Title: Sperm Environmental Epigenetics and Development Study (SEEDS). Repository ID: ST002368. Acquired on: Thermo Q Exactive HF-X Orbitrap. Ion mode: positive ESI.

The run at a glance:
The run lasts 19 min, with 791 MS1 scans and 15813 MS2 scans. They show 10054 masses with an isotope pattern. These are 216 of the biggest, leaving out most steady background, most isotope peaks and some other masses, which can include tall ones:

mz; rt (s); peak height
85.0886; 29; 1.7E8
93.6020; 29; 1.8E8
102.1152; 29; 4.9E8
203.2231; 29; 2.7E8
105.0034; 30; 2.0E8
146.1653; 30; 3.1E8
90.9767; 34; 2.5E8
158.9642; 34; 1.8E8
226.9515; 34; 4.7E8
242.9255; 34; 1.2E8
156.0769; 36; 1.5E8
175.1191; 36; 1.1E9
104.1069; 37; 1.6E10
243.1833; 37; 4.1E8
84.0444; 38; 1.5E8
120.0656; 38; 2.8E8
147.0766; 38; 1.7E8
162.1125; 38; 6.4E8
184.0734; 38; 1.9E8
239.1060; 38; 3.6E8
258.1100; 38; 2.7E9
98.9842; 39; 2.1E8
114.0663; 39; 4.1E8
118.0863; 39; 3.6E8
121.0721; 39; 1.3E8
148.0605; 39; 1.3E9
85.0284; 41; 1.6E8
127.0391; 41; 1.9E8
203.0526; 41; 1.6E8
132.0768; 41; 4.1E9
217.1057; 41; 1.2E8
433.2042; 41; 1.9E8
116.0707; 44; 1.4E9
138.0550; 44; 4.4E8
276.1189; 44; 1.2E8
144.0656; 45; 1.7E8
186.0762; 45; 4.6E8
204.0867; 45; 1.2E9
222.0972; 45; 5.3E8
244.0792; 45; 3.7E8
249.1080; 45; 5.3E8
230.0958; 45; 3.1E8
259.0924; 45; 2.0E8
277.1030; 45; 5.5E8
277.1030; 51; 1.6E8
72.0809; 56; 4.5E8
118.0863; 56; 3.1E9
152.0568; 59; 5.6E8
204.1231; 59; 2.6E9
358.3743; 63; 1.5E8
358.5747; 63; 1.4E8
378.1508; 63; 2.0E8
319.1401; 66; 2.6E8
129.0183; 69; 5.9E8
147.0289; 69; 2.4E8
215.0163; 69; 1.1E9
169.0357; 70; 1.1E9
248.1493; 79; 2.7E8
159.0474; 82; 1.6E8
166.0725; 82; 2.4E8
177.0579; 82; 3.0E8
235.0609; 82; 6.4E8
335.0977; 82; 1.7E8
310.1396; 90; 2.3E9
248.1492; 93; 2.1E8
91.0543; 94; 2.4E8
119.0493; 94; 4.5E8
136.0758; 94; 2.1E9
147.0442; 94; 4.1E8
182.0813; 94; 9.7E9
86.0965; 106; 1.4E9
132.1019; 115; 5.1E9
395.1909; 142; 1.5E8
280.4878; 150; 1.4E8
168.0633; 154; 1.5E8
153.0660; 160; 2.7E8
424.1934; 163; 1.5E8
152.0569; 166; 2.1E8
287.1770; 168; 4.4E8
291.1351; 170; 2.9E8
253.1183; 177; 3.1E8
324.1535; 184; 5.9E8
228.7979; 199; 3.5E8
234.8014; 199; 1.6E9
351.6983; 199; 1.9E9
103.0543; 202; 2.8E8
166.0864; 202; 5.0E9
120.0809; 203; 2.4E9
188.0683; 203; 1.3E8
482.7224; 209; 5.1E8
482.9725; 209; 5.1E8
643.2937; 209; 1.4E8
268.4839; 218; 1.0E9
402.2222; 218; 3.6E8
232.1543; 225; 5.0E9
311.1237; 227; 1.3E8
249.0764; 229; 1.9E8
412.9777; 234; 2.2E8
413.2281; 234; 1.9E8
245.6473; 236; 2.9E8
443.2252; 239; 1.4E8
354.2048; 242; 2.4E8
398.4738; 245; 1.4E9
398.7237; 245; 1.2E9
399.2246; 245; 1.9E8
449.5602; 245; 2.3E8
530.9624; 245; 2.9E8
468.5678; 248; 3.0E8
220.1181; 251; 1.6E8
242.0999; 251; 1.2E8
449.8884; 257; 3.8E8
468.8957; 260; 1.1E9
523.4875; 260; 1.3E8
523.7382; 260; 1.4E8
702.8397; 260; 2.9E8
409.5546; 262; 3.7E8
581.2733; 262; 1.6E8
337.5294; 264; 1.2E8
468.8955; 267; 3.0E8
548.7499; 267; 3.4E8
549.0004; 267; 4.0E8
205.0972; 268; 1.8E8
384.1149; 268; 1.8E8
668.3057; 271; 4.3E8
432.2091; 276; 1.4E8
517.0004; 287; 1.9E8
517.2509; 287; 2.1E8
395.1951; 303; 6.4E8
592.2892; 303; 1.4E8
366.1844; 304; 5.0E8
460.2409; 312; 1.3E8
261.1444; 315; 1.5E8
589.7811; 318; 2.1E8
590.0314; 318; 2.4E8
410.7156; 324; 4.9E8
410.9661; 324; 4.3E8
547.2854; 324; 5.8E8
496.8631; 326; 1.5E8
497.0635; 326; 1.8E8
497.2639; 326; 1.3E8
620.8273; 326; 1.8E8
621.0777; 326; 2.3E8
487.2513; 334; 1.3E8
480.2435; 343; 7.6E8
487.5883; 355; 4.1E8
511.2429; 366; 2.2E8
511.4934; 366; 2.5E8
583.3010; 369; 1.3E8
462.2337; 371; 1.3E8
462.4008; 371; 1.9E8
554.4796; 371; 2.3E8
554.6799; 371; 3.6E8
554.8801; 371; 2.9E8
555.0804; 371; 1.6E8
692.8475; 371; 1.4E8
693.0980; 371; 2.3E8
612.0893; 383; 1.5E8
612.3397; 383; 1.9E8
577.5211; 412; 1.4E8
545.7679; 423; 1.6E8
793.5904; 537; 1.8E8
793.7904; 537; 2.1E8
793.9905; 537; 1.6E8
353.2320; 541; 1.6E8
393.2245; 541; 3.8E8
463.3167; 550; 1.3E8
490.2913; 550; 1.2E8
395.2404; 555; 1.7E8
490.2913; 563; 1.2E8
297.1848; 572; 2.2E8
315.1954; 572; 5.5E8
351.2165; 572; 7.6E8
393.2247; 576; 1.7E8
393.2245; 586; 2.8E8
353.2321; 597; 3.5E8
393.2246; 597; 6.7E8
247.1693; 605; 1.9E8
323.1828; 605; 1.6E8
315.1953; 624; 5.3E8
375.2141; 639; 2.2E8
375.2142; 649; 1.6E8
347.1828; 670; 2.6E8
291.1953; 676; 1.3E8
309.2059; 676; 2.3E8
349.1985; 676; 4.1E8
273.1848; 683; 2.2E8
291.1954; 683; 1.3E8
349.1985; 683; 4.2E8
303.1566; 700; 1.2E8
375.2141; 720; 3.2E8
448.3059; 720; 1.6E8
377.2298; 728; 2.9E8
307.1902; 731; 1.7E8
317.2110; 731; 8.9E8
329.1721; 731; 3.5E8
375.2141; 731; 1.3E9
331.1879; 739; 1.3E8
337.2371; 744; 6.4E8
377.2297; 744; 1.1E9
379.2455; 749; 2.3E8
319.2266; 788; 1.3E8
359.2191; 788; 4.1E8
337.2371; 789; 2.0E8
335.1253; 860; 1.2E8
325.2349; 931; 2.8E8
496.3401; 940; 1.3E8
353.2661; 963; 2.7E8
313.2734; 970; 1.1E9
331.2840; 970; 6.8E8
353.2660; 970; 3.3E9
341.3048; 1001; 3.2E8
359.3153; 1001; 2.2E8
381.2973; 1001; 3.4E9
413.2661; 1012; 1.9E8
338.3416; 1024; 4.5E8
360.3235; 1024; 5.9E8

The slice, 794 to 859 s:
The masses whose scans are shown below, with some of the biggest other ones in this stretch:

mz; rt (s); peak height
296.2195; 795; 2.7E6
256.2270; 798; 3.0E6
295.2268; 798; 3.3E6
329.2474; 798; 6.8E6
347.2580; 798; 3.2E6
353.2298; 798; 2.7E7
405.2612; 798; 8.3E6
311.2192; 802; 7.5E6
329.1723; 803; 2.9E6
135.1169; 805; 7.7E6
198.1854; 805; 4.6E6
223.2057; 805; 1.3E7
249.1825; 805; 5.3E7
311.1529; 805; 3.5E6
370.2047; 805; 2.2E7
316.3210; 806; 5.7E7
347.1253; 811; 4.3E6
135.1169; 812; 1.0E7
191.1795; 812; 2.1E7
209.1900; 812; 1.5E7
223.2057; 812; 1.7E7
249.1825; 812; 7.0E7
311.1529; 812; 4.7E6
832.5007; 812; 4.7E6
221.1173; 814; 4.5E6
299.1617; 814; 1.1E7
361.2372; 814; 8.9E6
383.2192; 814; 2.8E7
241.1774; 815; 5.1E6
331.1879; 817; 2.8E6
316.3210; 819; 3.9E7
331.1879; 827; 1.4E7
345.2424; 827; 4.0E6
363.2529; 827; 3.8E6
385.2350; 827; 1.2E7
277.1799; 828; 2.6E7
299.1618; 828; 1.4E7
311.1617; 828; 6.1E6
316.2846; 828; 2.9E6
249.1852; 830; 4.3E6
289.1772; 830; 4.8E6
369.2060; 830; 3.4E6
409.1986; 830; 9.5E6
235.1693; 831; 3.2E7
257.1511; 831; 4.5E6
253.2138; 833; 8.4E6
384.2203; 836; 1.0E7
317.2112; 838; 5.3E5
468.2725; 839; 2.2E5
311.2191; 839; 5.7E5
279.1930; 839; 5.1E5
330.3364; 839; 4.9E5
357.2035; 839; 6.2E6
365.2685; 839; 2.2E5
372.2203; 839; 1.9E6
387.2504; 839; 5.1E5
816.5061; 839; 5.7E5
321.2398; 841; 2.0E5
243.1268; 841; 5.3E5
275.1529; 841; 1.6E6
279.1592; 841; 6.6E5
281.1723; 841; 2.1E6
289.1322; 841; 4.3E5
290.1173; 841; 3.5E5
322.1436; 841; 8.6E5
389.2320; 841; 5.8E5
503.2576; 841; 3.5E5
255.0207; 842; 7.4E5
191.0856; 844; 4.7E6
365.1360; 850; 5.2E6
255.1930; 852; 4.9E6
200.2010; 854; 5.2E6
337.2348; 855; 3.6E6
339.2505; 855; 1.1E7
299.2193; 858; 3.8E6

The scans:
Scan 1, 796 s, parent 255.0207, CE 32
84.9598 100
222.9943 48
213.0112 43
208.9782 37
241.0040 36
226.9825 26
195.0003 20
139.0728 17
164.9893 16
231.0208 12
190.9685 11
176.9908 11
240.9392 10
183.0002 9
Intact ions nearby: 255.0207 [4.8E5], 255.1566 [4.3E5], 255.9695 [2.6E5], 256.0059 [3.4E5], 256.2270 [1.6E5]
Probably not a sample metabolite as such: calcium adduct ion, CaC6H15O6S+. The spectrum may be mixed.

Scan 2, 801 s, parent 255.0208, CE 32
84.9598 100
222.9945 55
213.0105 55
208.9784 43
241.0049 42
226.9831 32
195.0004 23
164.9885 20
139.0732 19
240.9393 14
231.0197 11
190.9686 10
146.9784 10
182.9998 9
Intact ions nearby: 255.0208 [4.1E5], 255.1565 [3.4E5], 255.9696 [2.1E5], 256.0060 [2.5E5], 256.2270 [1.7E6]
Probably not a sample metabolite as such: calcium adduct ion, CaC6H15O6S+. The spectrum may be mixed.

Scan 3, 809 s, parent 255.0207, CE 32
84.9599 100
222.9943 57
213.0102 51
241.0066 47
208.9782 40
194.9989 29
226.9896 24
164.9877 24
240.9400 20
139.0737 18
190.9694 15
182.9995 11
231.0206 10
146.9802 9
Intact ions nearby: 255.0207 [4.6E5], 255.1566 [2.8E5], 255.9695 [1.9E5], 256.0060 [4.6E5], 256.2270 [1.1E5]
Probably not a sample metabolite as such: calcium adduct ion, CaC6H15O6S+. The spectrum may be mixed.

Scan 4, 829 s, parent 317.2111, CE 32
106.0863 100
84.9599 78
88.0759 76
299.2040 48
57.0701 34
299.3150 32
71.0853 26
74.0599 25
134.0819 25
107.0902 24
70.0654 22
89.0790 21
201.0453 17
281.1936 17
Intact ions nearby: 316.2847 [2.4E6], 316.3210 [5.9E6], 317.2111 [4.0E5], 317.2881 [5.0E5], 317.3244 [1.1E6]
Small ions: 106.0863 C4H12NO2+, 88.0759 C4H10NO+, 74.0599 C3H8NO+, 71.0853 C5H11+, 70.0654 C4H8N+, 57.0701 C4H9+. Possible markers: 70.0654 (proline immonium). The spectrum may be mixed.

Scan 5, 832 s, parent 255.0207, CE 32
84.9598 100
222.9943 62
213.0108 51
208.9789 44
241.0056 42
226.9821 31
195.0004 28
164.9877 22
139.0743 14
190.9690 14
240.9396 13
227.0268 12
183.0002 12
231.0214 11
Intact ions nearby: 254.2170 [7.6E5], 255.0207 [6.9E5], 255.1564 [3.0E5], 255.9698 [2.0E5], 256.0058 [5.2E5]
Probably not a sample metabolite as such: calcium adduct ion, CaC6H15O6S+. The spectrum may be mixed.

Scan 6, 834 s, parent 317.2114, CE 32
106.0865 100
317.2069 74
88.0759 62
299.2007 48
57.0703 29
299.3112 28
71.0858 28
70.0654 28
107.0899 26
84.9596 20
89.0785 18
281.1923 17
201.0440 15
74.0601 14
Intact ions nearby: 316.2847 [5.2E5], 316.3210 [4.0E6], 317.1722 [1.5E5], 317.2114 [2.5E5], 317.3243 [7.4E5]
Mass differences fit H2O to 299.2007. Small ions: 106.0865 C4H12NO2+, 88.0759 C4H10NO+, 74.0601 C3H8NO+, 71.0858 C5H11+, 70.0654 C4H8N+, 57.0703 C4H9+. Possible markers: 70.0654 (proline immonium). The spectrum may be mixed.

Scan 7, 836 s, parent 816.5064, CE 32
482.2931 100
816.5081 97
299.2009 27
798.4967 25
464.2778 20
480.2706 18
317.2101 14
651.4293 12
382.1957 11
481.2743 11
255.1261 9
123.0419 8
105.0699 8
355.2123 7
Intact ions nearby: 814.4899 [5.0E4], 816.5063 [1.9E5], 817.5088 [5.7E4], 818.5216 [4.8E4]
Mass differences fit H2O to 798.4967. Small ions: 105.0699 C8H9+.

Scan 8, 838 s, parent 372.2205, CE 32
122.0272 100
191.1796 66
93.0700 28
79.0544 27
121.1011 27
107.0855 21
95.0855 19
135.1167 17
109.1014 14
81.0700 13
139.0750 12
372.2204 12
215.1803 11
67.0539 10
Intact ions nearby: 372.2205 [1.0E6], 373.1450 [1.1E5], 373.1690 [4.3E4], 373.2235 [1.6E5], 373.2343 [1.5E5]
Likely formula C19H33NO4S ([M+H]+, ion C19H34NO4S+).
Ranked candidates for C19H33NO4S [M+H]+:
  CCCCCCCCCC=CC=CC(CC(=O)O)SCC(N)C(=O)O (in silico) (0.10)
  other (0.90)
Fragment ions:
  67.0539 = C5H7+
  79.0544 = C6H7+
  81.0700 = C6H9+
  93.0700 = C7H9+
  95.0855 = C7H11+
  107.0855 = C8H11+
  109.1014 = C8H13+
  121.1011 = C9H13+
  122.0272 = C3H8NO2S+
  135.1167 = C10H15+
  139.0750 = C8H11O2+
  191.1796 = C14H23+
  215.1803 = C16H23+
  372.2204 = C19H34NO4S+ (precursor)

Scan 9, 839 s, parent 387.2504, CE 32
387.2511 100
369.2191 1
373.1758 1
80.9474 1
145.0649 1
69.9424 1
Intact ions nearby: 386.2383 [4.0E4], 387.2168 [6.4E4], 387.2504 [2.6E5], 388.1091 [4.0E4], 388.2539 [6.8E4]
Tentative composition C22H36NaO4+. This scan alone may not settle the call.

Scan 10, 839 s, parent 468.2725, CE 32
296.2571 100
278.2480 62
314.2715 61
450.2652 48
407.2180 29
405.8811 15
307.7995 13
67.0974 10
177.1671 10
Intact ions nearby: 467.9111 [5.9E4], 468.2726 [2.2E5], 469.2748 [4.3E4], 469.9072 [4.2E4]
No confident match or formula.

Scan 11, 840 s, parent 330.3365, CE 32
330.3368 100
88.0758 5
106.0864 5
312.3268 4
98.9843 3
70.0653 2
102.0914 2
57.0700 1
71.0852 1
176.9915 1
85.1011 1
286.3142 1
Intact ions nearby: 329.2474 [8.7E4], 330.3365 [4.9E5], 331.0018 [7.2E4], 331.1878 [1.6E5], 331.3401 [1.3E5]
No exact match. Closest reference: Lauryldiethanolamine, CCCCCCCCCCCCN(CCO)CCO ([M+H]+ 274.2741), shifted by +56.0626 (+C4H8). (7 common, 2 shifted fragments) Ion C20H44NO2+, neutral C20H43NO2. Most simply C4H8 more (longer chain), position undetermined. The formula is firmer than the structure.
Fragment ions:
  57.0700 = C4H9+
  70.0653 = C4H8N+
  71.0852 = C5H11+
  85.1011 = C6H13+
  88.0758 = C4H10NO+
  102.0914 = C5H12NO+
  106.0864 = C4H12NO2+
  312.3268 = C20H42NO+ (loss of H2O)
  330.3368 = C20H44NO2+ (precursor)

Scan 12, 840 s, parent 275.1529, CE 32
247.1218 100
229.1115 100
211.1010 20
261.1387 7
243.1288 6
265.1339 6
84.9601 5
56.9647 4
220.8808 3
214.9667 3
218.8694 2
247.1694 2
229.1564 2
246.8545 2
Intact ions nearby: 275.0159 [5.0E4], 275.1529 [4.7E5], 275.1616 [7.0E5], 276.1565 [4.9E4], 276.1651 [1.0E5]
Reads as metal adduct ion. The spectrum may be mixed.

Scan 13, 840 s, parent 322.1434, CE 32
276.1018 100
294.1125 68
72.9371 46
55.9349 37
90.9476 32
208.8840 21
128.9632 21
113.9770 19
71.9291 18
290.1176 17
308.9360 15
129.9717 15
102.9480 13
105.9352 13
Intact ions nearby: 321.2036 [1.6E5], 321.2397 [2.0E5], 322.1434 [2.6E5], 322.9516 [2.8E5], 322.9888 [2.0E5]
Tentative composition C20H20NO3+. Much of the strong signal is not assigned to this ion.

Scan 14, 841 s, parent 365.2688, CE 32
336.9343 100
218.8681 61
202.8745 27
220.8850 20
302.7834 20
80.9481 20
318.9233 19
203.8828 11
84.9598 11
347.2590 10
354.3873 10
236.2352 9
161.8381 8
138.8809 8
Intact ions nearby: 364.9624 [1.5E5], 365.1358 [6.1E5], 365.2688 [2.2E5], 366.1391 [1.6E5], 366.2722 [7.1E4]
Ion formula C22H37O4+; adduct and structure open. This scan alone may not settle the call. Much of the strong signal is not assigned to this ion. The spectrum may be mixed.

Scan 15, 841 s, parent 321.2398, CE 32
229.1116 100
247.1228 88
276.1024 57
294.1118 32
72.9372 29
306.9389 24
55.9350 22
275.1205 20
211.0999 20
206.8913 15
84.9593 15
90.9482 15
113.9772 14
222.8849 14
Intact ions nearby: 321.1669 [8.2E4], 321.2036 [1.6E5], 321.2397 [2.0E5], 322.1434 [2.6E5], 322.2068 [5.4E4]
Ion formula C18H34NaO3+; adduct and structure open. This ion alone may not settle the call. Much of the strong signal is not assigned to this ion. The spectrum may be mixed.

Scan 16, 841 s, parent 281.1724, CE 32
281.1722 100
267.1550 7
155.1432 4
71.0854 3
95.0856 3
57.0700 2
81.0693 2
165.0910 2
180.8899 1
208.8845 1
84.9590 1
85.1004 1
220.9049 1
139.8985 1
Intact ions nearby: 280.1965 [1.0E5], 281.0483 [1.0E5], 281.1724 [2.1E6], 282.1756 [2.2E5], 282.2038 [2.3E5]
Ion formula C14H26NaO4+; adduct and structure open. This ion alone may not settle the call.

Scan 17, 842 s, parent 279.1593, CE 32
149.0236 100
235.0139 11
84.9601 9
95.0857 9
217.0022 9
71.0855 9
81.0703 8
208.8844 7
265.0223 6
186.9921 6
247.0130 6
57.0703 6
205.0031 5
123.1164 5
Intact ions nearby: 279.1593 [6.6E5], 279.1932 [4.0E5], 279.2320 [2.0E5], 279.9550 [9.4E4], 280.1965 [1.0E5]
Ion formula C16H23O4+; adduct and structure open. Class: Benzene and substituted derivatives.
Ranked candidates for C16H22O4 [M+H]+:
  Diisobutyl phthalate, CC(C)COC(=O)c1ccccc1C(=O)OCC(C)C (0.18)
  Octyl hydrogen phthalate, CCCCCCCCOC(=O)c1ccccc1C(=O)O (0.12)
  MEHP, CCCCC(CC)COC(=O)c1ccccc1C(=O)O (0.11)
  Dibutyl phthalate, CCCCOC(=O)c1ccccc1C(=O)OCCCC (0.06)
  other (0.53)
Fragment ions:
  57.0703 = C4H9+
  71.0855 = C5H11+
  81.0703 = C6H9+
  95.0857 = C7H11+
  123.1164 = C9H15+
  149.0236 = C8H5O3+

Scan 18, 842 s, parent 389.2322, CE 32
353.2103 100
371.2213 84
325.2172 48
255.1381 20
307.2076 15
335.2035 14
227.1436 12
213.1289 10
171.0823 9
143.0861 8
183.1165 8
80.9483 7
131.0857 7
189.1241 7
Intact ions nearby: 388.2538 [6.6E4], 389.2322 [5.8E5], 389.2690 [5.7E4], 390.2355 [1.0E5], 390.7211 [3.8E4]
Ion formula C23H33O5+; adduct and structure open.
Fragment ions:
  131.0857 = C10H11+
  143.0861 = C11H11+
  183.1165 = C14H15+
  227.1436 = C16H19O+
  255.1381 = C17H19O2+
  325.2172 = C22H29O2+ (loss of CH2O2 + H2O)
  353.2103 = C23H29O3+ (loss of 2 H2O)
  371.2213 = C23H31O4+ (loss of H2O)

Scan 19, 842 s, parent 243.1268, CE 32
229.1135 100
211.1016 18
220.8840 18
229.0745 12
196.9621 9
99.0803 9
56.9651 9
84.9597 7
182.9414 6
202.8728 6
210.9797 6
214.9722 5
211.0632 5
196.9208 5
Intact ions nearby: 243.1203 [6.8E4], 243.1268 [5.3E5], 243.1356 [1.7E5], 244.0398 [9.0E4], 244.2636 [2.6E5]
Small ions: 99.0803 C6H11O+. The spectrum may be mixed.

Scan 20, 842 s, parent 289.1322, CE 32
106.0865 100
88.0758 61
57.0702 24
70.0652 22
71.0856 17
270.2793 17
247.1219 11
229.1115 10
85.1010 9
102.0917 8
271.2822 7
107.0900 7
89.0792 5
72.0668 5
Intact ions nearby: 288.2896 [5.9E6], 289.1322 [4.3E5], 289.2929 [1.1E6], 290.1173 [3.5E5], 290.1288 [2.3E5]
Small ions: 106.0865 C4H12NO2+, 102.0917 C5H12NO+, 88.0758 C4H10NO+, 85.1010 C6H13+, 71.0856 C5H11+, 70.0652 C4H8N+, 57.0702 C4H9+. Possible markers: 70.0652 (proline immonium). Tentative formulas, best first: C11H21N4O3S+, score 0.11. The spectrum may be mixed.

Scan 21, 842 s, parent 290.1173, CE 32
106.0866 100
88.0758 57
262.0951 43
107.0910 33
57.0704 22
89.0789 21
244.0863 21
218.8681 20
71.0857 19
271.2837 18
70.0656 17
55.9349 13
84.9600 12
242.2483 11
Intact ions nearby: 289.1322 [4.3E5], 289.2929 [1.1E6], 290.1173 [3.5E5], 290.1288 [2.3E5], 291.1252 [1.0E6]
Comes out with scan 13, whose fragments include this mass, so it may be a piece formed before the scan. Going by this scan only: Small ions: 106.0866 C4H12NO2+, 88.0758 C4H10NO+, 71.0857 C5H11+, 70.0656 C4H8N+, 57.0704 C4H9+. Possible markers: 70.0656 (proline immonium).

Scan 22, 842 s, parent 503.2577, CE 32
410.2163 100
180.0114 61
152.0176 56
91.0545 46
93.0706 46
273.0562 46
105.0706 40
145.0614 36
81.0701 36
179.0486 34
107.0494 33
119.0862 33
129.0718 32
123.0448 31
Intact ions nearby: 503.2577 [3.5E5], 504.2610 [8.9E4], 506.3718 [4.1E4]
Small ions: 145.0614 C5H9N2O3+, 119.0862 C9H11+, 107.0494 C7H7O+, 105.0706 C8H9+, 91.0545 C7H7+, 81.0701 C6H9+. Possible markers: 91.0545 (benzyl or tropylium).

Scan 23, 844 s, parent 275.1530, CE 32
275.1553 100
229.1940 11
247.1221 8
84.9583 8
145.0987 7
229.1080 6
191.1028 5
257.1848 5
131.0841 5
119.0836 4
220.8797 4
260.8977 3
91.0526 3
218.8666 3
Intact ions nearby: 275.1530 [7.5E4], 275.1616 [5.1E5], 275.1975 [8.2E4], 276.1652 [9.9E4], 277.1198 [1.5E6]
Reads as metal adduct ion. This scan alone may not settle the call. The spectrum may be mixed.

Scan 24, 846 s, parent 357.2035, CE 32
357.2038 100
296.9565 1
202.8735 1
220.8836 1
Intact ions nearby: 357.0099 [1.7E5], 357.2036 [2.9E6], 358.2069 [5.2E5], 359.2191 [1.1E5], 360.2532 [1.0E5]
Ion formula C20H30NaO4+; adduct and structure open. This ion alone may not settle the call.

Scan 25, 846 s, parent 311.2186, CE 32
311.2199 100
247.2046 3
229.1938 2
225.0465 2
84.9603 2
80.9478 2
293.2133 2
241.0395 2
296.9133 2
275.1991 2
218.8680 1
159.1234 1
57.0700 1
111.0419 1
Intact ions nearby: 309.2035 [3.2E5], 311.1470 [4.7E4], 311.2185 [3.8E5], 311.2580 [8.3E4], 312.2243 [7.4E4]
Tentative composition C16H32NaO4+. This scan alone may not settle the call.

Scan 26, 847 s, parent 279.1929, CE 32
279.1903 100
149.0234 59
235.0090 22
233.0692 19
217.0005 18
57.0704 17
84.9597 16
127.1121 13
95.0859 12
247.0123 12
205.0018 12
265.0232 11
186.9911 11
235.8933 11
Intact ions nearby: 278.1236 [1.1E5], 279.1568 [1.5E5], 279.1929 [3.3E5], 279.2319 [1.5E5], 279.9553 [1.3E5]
Small ions: 127.1121 C8H15O+, 95.0859 C7H11+, 57.0704 C4H9+. The spectrum may be mixed.

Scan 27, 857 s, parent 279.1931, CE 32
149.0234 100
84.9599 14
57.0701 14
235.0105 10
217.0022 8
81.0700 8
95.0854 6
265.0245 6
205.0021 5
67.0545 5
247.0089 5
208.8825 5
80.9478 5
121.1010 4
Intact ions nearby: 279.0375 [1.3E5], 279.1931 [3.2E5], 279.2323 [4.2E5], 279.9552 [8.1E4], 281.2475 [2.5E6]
Ion formula C15H28NaO3+; adduct and structure open. This ion alone may not settle the call. The spectrum may be mixed.

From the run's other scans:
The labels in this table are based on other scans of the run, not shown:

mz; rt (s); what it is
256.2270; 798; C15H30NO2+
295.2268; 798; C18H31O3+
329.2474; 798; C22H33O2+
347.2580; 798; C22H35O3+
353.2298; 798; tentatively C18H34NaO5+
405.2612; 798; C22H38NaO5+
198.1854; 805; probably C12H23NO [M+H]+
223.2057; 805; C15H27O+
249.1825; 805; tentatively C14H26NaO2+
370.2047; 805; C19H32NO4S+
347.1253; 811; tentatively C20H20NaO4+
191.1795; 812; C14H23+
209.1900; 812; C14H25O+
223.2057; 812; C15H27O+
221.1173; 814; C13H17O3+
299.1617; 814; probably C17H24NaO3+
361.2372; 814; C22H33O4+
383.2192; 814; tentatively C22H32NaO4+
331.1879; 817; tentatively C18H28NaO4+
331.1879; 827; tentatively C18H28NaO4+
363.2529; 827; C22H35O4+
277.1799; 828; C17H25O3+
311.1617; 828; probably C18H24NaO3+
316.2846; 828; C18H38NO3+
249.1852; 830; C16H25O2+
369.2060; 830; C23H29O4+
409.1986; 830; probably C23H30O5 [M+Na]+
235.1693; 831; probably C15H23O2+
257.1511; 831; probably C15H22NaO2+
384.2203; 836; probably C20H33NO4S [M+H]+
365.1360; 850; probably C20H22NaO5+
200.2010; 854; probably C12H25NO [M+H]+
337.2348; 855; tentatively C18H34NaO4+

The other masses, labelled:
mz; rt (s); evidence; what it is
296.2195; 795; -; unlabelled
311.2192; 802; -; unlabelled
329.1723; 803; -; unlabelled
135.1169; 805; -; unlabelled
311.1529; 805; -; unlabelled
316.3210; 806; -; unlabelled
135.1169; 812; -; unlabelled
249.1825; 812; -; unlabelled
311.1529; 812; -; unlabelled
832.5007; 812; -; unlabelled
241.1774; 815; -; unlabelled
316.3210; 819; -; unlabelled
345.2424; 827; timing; probably [M+H-H2O]+ of the molecule that gives 363.2529 (C22H34O4)
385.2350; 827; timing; probably [M+Na]+ of the molecule that gives 363.2529 (C22H34O4)
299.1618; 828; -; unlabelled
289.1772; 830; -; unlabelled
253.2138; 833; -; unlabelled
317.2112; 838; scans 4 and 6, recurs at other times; unlabelled (perhaps background, or a peak's tail)
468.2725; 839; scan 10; unlabelled
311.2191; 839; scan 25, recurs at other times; tentatively C16H32NaO4+ (perhaps background, or a peak's tail)
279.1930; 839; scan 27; probably C15H28NaO3+ (the spectrum may be mixed)
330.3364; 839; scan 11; probably C20H43NO2 [M+H]+
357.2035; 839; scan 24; probably C20H30NaO4+
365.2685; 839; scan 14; probably C22H37O4+ (the spectrum may be mixed)
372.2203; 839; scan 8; probably C19H33NO4S [M+H]+
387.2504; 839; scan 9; tentatively C22H36NaO4+
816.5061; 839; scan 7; unlabelled
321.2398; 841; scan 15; probably C18H34NaO3+ (the spectrum may be mixed)
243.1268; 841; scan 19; unlabelled
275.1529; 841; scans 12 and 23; probably a metal adduct ion
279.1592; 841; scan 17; C16H23O4+
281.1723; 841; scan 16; probably C14H26NaO4+
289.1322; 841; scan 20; unlabelled
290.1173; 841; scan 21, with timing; probably an in-source fragment of the molecule that gives 322.1436 (tentatively C20H20NO3+)
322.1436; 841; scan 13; tentatively C20H20NO3+ (the spectrum may be mixed)
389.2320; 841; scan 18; C23H33O5+
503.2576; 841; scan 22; unlabelled
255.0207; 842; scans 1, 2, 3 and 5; probably a calcium adduct ion
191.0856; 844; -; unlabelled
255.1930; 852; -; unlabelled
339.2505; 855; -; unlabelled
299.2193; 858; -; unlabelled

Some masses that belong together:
- At 827 s, 3 masses probably come from one molecule, C22H34O4: 363.2529 [M+H]+, 385.2350 [M+Na]+ and 345.2424 [M+H-H2O]+.